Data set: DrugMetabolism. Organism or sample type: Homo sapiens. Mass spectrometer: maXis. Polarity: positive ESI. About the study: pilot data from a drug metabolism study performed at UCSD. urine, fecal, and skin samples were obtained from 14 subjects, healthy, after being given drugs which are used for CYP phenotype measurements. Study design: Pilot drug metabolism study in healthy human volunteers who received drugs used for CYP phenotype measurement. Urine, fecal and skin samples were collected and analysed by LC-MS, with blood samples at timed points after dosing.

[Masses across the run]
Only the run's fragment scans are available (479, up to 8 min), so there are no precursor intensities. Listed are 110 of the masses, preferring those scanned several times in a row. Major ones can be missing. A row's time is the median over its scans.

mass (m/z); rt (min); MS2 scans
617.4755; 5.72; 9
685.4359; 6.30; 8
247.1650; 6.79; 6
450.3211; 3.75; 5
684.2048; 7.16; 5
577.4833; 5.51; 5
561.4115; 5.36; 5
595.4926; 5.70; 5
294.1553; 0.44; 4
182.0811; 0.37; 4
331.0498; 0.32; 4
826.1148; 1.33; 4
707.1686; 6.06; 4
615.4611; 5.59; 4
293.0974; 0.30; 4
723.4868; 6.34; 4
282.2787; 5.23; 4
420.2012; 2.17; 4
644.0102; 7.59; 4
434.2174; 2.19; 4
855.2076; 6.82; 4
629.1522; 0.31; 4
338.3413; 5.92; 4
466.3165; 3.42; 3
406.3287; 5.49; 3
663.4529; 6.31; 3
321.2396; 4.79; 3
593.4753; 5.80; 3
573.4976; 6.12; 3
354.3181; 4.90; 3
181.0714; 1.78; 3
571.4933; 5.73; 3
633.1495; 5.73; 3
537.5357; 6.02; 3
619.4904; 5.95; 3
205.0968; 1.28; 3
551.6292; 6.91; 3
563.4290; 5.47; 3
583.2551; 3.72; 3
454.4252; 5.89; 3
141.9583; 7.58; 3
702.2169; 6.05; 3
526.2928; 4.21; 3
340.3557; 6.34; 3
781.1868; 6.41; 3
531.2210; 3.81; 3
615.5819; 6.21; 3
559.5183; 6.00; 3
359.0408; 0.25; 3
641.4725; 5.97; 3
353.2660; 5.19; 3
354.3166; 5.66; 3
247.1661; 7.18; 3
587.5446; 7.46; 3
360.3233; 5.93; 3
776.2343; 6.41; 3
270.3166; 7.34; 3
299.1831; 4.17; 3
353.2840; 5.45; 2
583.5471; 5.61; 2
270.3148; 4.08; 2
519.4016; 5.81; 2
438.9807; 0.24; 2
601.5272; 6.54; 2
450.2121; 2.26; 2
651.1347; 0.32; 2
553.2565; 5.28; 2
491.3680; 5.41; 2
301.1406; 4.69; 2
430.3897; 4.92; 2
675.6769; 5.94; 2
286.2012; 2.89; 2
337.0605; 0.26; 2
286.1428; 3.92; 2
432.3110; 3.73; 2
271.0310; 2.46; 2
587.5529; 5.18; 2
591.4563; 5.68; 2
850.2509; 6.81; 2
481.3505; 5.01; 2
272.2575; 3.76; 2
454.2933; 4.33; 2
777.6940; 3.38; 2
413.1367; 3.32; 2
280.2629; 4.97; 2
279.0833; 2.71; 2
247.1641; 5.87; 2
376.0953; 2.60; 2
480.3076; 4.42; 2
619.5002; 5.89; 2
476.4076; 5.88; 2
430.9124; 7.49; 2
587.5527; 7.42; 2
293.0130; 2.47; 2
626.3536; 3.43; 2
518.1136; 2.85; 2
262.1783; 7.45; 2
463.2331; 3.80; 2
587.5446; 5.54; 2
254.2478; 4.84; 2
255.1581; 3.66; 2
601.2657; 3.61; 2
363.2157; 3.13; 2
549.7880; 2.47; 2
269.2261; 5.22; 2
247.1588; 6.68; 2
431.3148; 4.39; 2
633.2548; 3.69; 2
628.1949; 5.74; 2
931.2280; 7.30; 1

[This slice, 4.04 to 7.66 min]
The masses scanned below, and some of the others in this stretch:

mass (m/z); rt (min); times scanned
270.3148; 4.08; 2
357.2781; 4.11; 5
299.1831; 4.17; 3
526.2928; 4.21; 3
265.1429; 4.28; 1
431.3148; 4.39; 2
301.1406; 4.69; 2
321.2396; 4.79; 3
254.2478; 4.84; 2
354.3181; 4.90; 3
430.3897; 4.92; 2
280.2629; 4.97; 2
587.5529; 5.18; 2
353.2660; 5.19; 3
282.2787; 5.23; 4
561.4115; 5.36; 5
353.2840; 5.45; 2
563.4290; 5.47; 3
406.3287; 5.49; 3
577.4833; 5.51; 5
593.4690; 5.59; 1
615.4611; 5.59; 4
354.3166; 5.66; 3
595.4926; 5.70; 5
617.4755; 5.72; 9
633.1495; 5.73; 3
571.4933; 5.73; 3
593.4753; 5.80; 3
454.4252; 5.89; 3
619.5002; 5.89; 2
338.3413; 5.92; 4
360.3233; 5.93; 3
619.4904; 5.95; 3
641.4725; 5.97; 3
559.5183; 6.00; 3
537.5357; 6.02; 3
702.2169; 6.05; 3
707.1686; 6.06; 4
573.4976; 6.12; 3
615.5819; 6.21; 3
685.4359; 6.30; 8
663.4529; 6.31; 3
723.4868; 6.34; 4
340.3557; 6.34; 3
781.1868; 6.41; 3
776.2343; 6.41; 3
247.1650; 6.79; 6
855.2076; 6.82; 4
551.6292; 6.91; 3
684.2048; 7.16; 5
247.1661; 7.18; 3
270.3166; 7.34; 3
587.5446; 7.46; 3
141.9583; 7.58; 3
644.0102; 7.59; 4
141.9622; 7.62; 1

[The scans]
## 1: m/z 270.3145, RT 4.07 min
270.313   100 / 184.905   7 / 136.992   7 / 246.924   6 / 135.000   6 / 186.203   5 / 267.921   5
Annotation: Best ion formula, uncertain: C18H40N+. A better scan would help confirm this.

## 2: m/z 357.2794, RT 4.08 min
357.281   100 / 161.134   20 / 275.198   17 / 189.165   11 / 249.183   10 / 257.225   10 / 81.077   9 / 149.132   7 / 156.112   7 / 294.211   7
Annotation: Composition C24H37O2+; not identified further. A better scan would help confirm this.

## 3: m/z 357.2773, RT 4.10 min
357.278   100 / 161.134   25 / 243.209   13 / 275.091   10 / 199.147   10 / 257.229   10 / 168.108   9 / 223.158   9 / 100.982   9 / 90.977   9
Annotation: Composition C24H37O2+; not identified further. A better scan would help confirm this.

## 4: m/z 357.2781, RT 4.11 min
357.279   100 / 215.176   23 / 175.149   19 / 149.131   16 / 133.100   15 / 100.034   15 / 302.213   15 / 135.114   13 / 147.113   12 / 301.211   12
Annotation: Composition C24H37O2+; not identified further. A better scan would help confirm this. Much of the strong signal is not assigned to this ion.

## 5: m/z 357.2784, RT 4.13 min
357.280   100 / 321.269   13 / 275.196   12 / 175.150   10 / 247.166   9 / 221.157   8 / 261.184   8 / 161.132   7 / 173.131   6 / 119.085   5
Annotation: Best ion formula, uncertain: C24H37O2+.

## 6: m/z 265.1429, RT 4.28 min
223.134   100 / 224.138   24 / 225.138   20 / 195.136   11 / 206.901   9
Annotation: Composition C15H21O4+; not identified further. Estimated probability 0.91.
Assigned peaks:
195.136 C12H19O2+ (loss of C3H2O2)
223.134 C13H19O3+ (loss of C2H2O)

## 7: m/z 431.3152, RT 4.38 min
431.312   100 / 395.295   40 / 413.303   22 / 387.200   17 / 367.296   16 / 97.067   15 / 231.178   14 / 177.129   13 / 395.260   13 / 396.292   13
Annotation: Composition C27H43O4+; not identified further.

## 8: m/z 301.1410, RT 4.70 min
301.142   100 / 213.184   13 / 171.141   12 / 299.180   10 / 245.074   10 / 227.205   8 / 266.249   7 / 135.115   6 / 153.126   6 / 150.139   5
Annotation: Best ion formula, uncertain: C16H22NaO4+. A better scan would help confirm this.

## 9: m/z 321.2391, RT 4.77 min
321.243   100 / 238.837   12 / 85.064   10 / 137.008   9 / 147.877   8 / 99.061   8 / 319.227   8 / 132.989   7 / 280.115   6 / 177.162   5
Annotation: Best ion formula, uncertain: C20H33O3+. A better scan would help confirm this.

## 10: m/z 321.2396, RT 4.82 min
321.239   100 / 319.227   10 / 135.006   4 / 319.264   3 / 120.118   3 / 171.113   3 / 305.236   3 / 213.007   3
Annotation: Best ion formula, uncertain: C20H33O3+. A better scan would help confirm this.

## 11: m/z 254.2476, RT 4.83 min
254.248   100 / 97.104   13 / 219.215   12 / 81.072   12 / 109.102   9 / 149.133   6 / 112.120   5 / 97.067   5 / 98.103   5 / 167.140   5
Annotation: Best ion formula, uncertain: C16H32NO+.

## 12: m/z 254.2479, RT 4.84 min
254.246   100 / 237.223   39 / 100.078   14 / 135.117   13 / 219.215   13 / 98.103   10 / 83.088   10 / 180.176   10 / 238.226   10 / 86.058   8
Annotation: Best ion formula, uncertain: C16H32NO+.

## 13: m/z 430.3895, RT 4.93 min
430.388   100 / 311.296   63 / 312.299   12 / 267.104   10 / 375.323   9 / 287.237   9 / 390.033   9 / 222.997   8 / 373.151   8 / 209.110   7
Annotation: Best ion formula, uncertain: C25H52NO4+.

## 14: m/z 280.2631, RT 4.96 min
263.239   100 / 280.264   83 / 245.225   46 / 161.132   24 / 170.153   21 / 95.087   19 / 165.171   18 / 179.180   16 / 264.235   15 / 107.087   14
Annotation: Best ion formula, uncertain: C18H34NO+.

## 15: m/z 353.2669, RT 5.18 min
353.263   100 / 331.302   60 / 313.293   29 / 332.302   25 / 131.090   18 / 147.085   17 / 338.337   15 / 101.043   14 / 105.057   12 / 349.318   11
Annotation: Best ion formula, uncertain: C19H38NaO4+. Another ion of the same compound would help confirm this. Much of the strong signal is not assigned to this ion.

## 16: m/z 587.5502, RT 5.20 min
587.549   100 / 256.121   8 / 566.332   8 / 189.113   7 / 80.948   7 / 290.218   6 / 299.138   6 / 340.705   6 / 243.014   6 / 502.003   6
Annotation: Best ion formula, uncertain: C36H72N2NaO2+. Another ion of the same compound would help confirm this.

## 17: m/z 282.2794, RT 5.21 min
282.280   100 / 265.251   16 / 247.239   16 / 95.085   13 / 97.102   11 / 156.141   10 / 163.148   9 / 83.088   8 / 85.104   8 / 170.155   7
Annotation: Likely the lipid FA 18:1 amide (C18H35NO, [M+H]+).

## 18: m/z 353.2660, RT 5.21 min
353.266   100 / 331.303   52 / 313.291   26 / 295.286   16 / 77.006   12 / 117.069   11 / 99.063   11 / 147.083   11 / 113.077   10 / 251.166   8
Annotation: Composition C19H38NaO4+; not identified further. Another ion of the same compound would help confirm this. Much of the strong signal is not assigned to this ion.

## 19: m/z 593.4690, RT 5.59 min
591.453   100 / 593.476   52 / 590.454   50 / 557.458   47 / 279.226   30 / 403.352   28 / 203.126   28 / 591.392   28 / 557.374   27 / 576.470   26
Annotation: Best ion formula, uncertain: C36H63O6+. The selected precursor is its M+2 isotope peak.

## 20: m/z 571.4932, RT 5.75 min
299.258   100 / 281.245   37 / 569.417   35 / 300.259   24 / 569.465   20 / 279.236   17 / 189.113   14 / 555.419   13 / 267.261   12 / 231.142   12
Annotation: Best ion formula, uncertain: C34H67O6+.

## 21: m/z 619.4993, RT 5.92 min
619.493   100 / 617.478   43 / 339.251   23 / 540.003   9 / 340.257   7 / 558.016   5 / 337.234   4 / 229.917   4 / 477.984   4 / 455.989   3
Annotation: Best ion formula, uncertain: C38H67O6+. A better scan would help confirm this.

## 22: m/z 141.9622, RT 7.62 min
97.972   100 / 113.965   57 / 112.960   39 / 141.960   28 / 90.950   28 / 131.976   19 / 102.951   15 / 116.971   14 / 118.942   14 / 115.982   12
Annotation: Likely inorganic or metal-containing ion. Estimated probability 0.80.

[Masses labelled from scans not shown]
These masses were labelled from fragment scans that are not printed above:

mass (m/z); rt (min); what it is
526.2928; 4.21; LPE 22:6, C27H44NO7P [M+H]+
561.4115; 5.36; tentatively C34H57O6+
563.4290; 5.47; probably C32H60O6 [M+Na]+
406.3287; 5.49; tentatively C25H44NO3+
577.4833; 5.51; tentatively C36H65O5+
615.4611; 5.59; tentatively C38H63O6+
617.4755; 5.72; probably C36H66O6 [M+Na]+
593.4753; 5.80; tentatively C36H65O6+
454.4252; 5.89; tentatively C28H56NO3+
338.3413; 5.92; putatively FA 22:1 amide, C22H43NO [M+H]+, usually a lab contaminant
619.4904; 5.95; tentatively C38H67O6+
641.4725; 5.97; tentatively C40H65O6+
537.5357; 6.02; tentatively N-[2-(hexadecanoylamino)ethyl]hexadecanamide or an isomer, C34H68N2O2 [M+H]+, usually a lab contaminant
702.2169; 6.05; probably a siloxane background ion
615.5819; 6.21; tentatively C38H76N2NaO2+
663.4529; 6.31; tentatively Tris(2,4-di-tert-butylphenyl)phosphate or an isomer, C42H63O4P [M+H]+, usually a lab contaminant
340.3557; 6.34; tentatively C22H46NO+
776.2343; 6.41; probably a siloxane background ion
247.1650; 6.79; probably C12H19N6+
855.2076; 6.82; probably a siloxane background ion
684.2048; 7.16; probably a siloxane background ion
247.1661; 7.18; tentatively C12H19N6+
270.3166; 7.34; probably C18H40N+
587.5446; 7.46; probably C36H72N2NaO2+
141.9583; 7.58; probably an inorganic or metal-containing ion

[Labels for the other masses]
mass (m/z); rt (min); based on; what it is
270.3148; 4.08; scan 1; tentatively C18H40N+
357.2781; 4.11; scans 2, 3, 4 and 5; probably C24H37O2+
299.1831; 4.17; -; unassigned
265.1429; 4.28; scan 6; C15H21O4+
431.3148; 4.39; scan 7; probably C27H43O4+
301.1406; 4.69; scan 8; tentatively C16H22NaO4+
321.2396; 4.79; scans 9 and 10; tentatively C20H33O3+
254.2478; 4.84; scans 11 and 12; tentatively C16H32NO+
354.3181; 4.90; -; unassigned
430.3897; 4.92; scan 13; tentatively C25H52NO4+
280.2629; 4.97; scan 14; tentatively C18H34NO+
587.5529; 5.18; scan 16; tentatively C36H72N2NaO2+
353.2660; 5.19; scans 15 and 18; tentatively C19H38NaO4+ (the spectrum may be mixed)
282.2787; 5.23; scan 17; likely FA 18:1 amide, C18H35NO [M+H]+, usually a lab contaminant
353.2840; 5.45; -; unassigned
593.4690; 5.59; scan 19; perhaps an isotope peak of C36H63O6+
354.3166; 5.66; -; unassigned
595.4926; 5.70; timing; probably [M+H]+ of the molecule that gives 617.4755 (C36H66O6)
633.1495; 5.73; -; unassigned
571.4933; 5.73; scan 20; tentatively C34H67O6+
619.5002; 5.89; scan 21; tentatively C38H67O6+
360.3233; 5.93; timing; probably [M+Na]+ of the molecule that gives 338.3413 (putatively FA 22:1 amide), usually a lab contaminant
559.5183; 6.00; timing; probably [M+Na]+ of the molecule that gives 537.5357 (tentatively N-[2-(hexadecanoylamino)ethyl]hexadecanamide or an isomer), usually a lab contaminant
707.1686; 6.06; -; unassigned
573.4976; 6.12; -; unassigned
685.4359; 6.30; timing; probably [M+Na]+ of the molecule that gives 663.4529 (tentatively Tris(2,4-di-tert-butylphenyl)phosphate or an isomer), usually a lab contaminant
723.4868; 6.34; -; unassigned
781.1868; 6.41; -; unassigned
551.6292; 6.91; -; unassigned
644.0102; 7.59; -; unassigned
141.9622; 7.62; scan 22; probably an inorganic or metal-containing ion

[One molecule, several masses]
- At 5.72 min, 2 masses probably come from one molecule, C36H66O6: 617.4755 [M+Na]+ and 595.4926 [M+H]+.
- At 5.92 min, 2 masses probably come from one molecule, putatively FA 22:1 amide (C22H43NO), usually a lab contaminant: 338.3413 [M+H]+ and 360.3233 [M+Na]+.
- At 6.02 min, 2 masses probably come from one molecule, tentatively N-[2-(hexadecanoylamino)ethyl]hexadecanamide or an isomer (C34H68N2O2), usually a lab contaminant: 537.5357 [M+H]+ and 559.5183 [M+Na]+.
- At 6.31 min, 2 masses probably come from one molecule, tentatively Tris(2,4-di-tert-butylphenyl)phosphate or an isomer (C42H63O4P), usually a lab contaminant: 663.4529 [M+H]+ and 685.4359 [M+Na]+.